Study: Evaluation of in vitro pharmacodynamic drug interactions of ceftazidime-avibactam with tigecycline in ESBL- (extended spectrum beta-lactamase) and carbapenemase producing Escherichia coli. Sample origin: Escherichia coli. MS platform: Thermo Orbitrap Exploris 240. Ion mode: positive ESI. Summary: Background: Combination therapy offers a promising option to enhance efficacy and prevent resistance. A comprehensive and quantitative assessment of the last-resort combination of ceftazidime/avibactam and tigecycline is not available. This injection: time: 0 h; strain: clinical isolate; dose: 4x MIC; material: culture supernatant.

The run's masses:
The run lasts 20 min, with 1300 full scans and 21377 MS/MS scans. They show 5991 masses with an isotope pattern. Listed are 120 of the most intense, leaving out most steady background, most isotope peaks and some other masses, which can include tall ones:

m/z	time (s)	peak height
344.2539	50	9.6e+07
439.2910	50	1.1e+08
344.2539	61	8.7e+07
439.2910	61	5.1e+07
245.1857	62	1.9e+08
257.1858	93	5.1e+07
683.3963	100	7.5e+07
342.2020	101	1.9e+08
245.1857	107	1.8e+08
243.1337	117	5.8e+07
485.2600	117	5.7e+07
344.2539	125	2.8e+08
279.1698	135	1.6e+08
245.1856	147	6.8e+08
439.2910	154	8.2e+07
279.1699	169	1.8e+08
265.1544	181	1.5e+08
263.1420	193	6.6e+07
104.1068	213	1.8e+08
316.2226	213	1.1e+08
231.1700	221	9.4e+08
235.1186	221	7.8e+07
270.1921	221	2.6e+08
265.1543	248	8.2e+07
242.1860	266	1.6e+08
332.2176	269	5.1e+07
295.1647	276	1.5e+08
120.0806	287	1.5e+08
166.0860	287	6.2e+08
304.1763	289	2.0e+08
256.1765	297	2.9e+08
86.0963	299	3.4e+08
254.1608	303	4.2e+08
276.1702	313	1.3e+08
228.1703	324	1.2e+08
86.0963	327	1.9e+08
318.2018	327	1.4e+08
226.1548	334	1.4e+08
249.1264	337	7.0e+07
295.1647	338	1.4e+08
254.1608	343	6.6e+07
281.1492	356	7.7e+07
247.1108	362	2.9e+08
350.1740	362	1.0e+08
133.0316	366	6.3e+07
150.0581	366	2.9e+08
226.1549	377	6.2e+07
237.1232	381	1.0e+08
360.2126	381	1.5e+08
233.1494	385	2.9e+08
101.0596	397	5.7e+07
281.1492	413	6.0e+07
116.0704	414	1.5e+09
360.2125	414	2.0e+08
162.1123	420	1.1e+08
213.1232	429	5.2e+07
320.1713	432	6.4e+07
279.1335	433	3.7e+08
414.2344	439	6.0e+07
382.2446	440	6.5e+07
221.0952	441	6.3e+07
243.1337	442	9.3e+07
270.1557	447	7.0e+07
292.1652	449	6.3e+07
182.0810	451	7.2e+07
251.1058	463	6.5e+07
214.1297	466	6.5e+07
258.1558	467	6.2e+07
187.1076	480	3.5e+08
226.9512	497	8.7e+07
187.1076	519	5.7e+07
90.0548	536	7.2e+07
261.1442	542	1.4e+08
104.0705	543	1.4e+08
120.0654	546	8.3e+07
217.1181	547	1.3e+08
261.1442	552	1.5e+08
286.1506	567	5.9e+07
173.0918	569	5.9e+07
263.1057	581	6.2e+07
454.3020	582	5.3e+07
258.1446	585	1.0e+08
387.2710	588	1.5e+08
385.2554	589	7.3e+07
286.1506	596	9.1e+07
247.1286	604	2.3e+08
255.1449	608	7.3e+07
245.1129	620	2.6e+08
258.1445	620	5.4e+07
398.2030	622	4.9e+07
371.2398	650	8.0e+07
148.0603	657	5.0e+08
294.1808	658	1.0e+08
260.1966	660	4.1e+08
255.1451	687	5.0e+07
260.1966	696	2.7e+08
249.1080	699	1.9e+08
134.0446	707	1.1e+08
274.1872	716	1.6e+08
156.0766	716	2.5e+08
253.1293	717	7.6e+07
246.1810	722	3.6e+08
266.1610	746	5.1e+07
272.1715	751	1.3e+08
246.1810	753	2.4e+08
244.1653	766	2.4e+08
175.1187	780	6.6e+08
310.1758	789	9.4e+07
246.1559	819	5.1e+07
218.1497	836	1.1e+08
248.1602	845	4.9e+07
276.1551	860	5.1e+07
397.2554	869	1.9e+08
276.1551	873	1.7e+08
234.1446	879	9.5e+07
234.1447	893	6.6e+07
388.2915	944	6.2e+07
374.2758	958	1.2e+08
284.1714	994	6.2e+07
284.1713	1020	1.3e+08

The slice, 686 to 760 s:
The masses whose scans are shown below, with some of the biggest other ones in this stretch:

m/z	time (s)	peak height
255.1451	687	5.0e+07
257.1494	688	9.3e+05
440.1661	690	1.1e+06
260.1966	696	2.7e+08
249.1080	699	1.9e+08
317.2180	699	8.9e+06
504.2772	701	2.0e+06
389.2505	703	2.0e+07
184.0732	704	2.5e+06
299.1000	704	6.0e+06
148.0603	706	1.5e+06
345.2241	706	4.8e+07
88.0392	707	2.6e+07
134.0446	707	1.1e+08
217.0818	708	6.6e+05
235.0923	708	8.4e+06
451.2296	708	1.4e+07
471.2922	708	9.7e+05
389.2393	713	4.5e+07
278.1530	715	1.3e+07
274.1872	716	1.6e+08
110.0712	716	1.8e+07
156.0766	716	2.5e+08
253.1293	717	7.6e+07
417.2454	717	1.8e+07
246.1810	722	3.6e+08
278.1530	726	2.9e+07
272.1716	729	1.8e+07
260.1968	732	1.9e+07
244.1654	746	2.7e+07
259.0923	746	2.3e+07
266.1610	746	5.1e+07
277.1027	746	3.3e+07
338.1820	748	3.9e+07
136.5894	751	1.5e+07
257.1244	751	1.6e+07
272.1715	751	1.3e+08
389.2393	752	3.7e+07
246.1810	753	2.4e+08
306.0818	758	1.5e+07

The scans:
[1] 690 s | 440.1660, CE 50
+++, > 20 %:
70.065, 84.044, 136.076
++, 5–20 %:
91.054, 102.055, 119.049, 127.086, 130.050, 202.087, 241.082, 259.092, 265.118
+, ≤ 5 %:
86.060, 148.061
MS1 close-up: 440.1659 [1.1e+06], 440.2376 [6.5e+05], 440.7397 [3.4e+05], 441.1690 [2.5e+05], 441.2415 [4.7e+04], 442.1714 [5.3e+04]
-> Likely formula C19H25N3O9 ([M+H]+, ion C19H26N3O9+). Estimated probability 1.00.
Fragment ions: 70.065 C4H8N+; 84.044 C4H6NO+; 86.060 C4H8NO+; 91.054 C7H7+; 102.055 C4H8NO2+; 119.049 C8H7O+; 127.086 C6H11N2O+; 130.050 C5H8NO3+; 136.076 C8H10NO+; 148.061 C5H10NO4+; 202.087 C12H12NO2+; 241.082 C10H13N2O5+; 259.092 C10H15N2O6+; 265.118 C13H17N2O4+
Ranked candidates for C19H25N3O9 [M+H]+: Tyr-Glu-Glu, NC(Cc1ccc(O)cc1)C(=O)NC(CCC(=O)O)C(=O)NC(CCC(=O)O)C(=O)O, p=49%; Glu-Tyr-Glu, NC(CCC(=O)O)C(=O)NC(Cc1ccc(O)cc1)C(=O)NC(CCC(=O)O)C(=O)O, p=18%; not listed, p=33%

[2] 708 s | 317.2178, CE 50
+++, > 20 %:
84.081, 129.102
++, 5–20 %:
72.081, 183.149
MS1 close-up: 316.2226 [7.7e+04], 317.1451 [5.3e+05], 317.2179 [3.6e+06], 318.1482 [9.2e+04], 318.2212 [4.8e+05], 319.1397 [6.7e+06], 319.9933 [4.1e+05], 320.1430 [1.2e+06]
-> Likely formula C14H28N4O4 ([M+H]+, ion C14H29N4O4+). Estimated probability 0.98.
Fragment ions: 72.081 C4H10N+; 84.081 C5H10N+; 129.102 C6H13N2O+; 183.149 C10H19N2O+

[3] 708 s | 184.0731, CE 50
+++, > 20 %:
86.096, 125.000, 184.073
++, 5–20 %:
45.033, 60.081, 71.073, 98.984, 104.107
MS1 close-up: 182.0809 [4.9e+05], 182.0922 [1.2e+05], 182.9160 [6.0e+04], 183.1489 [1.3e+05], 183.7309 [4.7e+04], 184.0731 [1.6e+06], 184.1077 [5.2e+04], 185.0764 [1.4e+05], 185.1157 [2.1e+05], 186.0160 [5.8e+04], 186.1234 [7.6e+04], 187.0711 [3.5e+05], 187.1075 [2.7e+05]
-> Ion formula C5H15NO4P+; adduct and structure open. Estimated probability 1.00.
Fragment ions: 45.033 C2H5O+; 60.081 C3H10N+; 86.096 C5H12N+ (H3PO4 lost); 98.984 H4O4P+ (C5H11N lost); 104.107 C5H14NO+ (HPO3 lost); 125.000 C2H6O4P+ (C3H9N lost); 184.073 precursor

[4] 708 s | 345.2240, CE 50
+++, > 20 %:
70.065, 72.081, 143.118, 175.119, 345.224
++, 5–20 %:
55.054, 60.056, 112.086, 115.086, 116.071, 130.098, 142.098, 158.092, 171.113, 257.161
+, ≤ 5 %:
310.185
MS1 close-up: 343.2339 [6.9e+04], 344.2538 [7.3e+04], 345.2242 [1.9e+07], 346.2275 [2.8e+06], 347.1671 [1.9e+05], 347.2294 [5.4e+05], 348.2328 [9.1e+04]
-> Likely formula C14H28N6O4 ([M+H]+, ion C14H29N6O4+). Estimated probability 1.00. Likely class: Polypeptides.
Fragment ions: 55.054 C4H7+; 70.065 C4H8N+; 72.081 C4H10N+; 112.086 C5H10N3+; 115.086 C5H11N2O+; 116.071 C5H10NO2+; 130.098 C5H12N3O+; 142.098 C6H12N3O+; 143.118 C7H15N2O+; 158.092 C6H12N3O2+; 171.113 C8H15N2O2+; 175.119 C6H15N4O2+; 257.161 C11H21N4O3+ (C3H8N2O lost); 345.224 precursor
Ranked candidates for C14H28N6O4 [M+H]+: alanylvalylarginine, CC(N)C(=O)NC(C(=O)NC(CCCN=C(N)N)C(=O)O)C(C)C, p=38%; not listed, p=62%

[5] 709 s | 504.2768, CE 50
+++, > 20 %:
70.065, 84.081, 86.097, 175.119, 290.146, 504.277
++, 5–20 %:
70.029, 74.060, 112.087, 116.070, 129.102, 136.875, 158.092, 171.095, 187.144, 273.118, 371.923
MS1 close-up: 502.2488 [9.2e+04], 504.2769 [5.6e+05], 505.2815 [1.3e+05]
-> Likely formula C20H37N7O8 ([M+H]+, ion C20H38N7O8+). Estimated probability 0.94.
Fragment ions: 70.029 C3H4NO+; 70.065 C4H8N+; 74.060 C3H8NO+; 84.081 C5H10N+; 86.097 C5H12N+; 112.087 C5H10N3+; 116.070 C5H10NO2+; 129.102 C6H13N2O+; 158.092 C6H12N3O2+; 175.119 C6H15N4O2+; 187.144 C9H19N2O2+; 273.118 C8H15N7O4+•; 290.146 C10H20N5O5+; 504.277 precursor

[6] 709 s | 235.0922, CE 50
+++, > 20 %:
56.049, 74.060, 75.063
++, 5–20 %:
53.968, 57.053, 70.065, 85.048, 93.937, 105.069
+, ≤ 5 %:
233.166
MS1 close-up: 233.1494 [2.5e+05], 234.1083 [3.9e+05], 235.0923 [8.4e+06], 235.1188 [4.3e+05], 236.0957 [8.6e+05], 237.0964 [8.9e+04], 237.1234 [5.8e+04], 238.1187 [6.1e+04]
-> Likely formula C8H14N2O6 ([M+H]+, ion C8H15N2O6+). Estimated probability 0.99.
Fragment ions: 56.049 C3H6N+; 70.065 C4H8N+; 74.060 C3H8NO+
Ranked candidates for C8H14N2O6 [M+H]+: Thr-Asp, CC(O)C(N)C(=O)NC(CC(=O)O)C(=O)O, p=26%; not listed, p=74%

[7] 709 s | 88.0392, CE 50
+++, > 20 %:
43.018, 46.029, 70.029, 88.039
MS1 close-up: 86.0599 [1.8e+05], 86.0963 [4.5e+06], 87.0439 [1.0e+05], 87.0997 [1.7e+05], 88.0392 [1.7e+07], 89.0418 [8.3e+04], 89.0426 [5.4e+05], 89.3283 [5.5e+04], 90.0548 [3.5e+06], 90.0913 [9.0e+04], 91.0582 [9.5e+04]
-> Ion formula C3H6NO2+; adduct and structure open. May be an in-source fragment. Estimated probability 0.99.
Fragment ions: 43.018 C2H3O+ (CH3NO lost); 46.029 CH4NO+ (C2H2O lost); 70.029 C3H4NO+ (H2O lost); 88.039 precursor

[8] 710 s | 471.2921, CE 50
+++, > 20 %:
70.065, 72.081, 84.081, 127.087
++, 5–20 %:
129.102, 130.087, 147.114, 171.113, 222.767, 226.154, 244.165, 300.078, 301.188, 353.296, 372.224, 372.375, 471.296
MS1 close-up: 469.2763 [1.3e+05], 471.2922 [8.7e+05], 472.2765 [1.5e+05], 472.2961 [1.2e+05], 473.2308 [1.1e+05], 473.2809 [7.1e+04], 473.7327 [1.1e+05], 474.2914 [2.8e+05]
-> Likely formula C21H38N6O6 ([M+H]+, ion C21H39N6O6+). Estimated probability 0.99.
Fragment ions: 70.065 C4H8N+; 72.081 C4H10N+; 84.081 C5H10N+; 127.087 C6H11N2O+; 129.102 C6H13N2O+; 130.087 C6H12NO2+; 171.113 C8H15N2O2+; 226.154 C11H20N3O2+; 244.165 C11H22N3O3+; 301.188 C13H25N4O4+; 372.224 C16H30N5O5+ (C5H9NO lost); 471.296 precursor
Ranked candidates for C21H38N6O6 [M+H]+: CC(NC(=O)C(N)C(C)C)C(=O)NCC(=O)N1CCCC1C(=O)NC(CCCCN)C(=O)O (in silico), p=20%; not listed, p=80%

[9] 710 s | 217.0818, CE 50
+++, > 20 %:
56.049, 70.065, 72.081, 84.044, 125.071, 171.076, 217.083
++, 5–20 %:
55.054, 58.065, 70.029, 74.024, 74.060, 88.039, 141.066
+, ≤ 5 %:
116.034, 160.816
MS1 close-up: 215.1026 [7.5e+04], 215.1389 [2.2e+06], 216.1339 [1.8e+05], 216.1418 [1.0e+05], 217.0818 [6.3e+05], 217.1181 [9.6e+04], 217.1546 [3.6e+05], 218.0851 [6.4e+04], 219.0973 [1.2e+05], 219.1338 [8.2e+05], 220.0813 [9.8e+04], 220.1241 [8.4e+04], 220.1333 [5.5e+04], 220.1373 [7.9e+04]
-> Ion formula C8H13N2O5+; adduct and structure open. Estimated probability 0.99. Likely class: Carboxylic acids and derivatives.
Fragment ions: 55.054 C4H7+; 56.049 C3H6N+; 58.065 C3H8N+; 70.029 C3H4NO+; 70.065 C4H8N+; 72.081 C4H10N+; 74.024 C2H4NO2+; 74.060 C3H8NO+; 84.044 C4H6NO+; 88.039 C3H6NO2+; 116.034 C4H6NO3+; 125.071 C6H9N2O+ (C2H4O4 lost); 141.066 C6H9N2O2+ (C2H4O3 lost); 171.076 C7H11N2O3+ (CH2O2 lost); 217.083 precursor
Ranked candidates for C8H12N2O5 [M+H]+: CC=C(N)C(=O)NC(CC(=O)O)C(=O)O (in silico), p=7%; NC(CCC1=NC(C(=O)O)CO1)C(=O)O, p=5%; not listed, p=88%

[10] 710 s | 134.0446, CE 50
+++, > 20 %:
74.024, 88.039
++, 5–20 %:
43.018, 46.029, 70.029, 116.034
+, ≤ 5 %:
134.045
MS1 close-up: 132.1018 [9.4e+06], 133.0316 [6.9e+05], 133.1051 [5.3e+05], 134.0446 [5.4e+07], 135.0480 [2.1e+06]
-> Level 2: Aspartic acid | C4H7NO4 | [M+H]+ | NC(CC(=O)O)C(=O)O.
Fragment ions: 43.018 C2H3O+ (C2H5NO3 lost); 46.029 CH4NO+ (C3H4O3 lost); 70.029 C3H4NO+ (CH2O2 + H2O lost); 74.024 C2H4NO2+ (C2H4O2 lost); 88.039 C3H6NO2+ (CH2O2 lost); 116.034 C4H6NO3+ (H2O lost); 134.045 precursor

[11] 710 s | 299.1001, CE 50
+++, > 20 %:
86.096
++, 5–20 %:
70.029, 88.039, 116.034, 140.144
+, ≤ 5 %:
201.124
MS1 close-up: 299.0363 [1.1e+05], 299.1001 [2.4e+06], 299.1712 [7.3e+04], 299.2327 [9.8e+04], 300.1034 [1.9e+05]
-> Likely formula C9H19N2O7P ([M+H]+, ion C9H20N2O7P+). Estimated probability 0.98. Likely class: Carboxylic acids and derivatives.
Fragment ions: 70.029 C3H4NO+; 86.096 C5H12N+; 88.039 C3H6NO2+; 116.034 C4H6NO3+; 140.144 C9H18N+; 201.124 C9H17N2O3+ (H3PO4 lost)
Ranked candidates for C9H19N2O7P [M+H]+: CCC(C)C(N)C(=O)NC(COP(=O)(O)O)C(=O)O (in silico), p=19%; CC(C)CC(N)C(=O)NC(COP(=O)(O)O)C(=O)O (in silico), p=4%; not listed, p=77%

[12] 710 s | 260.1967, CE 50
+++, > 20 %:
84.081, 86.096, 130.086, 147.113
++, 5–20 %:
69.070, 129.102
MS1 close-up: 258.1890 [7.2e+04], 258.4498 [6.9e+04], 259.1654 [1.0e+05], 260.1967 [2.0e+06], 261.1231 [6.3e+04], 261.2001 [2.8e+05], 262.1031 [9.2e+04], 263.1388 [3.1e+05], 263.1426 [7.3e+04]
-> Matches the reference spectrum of H-Lys-Leu-OH. Formula C12H25N3O3, ion [M+H]+, structure OC(=O)C(CC(C)C)NC(=O)C(N)CCCCN. The spectrum does not separate it from isoleucyl-lysine (CCC(C)C(N)C(=O)NC(CCCCN)C(=O)O).
Fragment ions: 84.081 C5H10N+; 86.096 C5H12N+; 129.102 C6H13N2O+; 130.086 C6H12NO2+; 147.113 C6H15N2O2+

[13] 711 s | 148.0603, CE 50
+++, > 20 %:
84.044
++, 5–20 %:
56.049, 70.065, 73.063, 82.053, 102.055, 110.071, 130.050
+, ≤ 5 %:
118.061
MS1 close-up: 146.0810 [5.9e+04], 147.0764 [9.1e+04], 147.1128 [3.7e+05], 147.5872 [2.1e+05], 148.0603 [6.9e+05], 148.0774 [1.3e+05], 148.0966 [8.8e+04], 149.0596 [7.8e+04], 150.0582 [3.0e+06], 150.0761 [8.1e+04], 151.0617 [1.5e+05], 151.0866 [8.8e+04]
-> Ion formula C5H10NO4+; adduct and structure open. May be an in-source fragment. Estimated probability 1.00.
Fragment ions: 56.049 C3H6N+ (C2H4O4 lost); 70.065 C4H8N+ (CH2O4 lost); 84.044 C4H6NO+ (CH2O2 + H2O lost); 102.055 C4H8NO2+ (CH2O2 lost); 130.050 C5H8NO3+ (H2O lost)

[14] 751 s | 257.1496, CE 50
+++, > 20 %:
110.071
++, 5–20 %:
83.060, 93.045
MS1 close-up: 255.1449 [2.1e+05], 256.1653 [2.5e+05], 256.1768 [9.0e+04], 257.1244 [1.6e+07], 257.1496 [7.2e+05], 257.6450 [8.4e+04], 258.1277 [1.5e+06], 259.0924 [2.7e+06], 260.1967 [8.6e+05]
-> Ion formula probably C12H21N2O4+. A better scan would help confirm this. The spectrum may be mixed.

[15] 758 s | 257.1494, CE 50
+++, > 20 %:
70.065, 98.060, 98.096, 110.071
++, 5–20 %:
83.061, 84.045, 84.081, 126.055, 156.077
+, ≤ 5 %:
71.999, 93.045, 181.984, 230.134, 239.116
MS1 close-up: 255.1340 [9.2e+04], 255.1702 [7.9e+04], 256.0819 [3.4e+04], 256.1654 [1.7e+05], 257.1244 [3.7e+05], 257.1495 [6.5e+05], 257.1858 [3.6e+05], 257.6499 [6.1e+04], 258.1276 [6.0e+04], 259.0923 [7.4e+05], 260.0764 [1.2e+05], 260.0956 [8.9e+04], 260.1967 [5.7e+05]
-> Likely formula C12H20N2O4 ([M+H]+, ion C12H21N2O4+). Estimated probability 0.71. The spectrum may be mixed.
Fragment ions: 70.065 C4H8N+; 83.061 C4H7N2+; 84.045 C4H6NO+; 84.081 C5H10N+; 93.045 C5H5N2+; 98.060 C5H8NO+; 98.096 C6H12N+; 126.055 C6H8NO2+
Ranked candidates for C12H20N2O4 [M+H]+: CCC(C)C(NC(=O)CN1CCCC1=O)C(=O)O, p=10%; CC(C)CC(NC(=O)C1CCCN1C=O)C(=O)O (in silico), p=6%; CCC(C)C(NC(=O)C1CCCN1C=O)C(=O)O (in silico), p=5%; CC(C)CC(NC(=O)CN1CCCC1=O)C(=O)O, p=3%; not listed, p=76%

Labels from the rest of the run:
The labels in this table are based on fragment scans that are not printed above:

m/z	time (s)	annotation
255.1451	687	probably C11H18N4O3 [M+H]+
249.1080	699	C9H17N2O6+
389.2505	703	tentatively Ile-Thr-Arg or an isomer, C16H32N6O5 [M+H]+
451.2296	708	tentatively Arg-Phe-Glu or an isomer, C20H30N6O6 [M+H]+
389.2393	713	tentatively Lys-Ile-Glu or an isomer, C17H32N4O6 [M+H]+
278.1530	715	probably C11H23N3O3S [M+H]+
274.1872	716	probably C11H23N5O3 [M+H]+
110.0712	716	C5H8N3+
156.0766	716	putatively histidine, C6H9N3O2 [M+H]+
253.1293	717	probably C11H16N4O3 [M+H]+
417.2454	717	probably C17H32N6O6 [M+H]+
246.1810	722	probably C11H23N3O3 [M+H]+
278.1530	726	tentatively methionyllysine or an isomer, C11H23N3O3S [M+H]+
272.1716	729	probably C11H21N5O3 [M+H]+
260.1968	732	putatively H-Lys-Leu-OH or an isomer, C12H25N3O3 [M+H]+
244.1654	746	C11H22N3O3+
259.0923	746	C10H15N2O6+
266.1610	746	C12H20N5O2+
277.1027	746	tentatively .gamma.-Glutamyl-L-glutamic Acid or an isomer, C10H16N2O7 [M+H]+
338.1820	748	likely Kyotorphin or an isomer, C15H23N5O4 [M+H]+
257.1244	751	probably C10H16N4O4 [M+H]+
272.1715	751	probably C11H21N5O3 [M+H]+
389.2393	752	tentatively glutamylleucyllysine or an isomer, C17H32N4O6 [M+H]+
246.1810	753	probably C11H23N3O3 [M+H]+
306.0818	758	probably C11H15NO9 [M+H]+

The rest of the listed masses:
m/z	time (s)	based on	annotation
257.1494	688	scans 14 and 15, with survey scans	probably an isotope peak of 255.1451, and not the ion that its scan alone suggests
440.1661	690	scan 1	probably C19H25N3O9 [M+H]+
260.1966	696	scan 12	putatively H-Lys-Leu-OH or an isomer, C12H25N3O3 [M+H]+
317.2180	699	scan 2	probably C14H28N4O4 [M+H]+
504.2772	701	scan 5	probably C20H37N7O8 [M+H]+
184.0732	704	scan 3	C5H15NO4P+
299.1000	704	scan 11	probably C9H19N2O7P [M+H]+
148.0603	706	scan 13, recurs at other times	C5H10NO4+ (perhaps background, or a peak's tail)
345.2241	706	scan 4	probably C14H28N6O4 [M+H]+
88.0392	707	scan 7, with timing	C3H6NO2+, probably an in-source fragment of the molecule that gives 134.0446 (putatively Aspartic acid)
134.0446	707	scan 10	putatively Aspartic acid, C4H7NO4 [M+H]+
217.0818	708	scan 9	C8H13N2O5+
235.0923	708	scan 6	probably C8H14N2O6 [M+H]+
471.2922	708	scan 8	probably C21H38N6O6 [M+H]+
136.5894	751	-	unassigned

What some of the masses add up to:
- At 707 s, 2 masses probably come from one molecule, putatively Aspartic acid (C4H7NO4): 134.0446 [M+H]+ and 88.0392 fragment.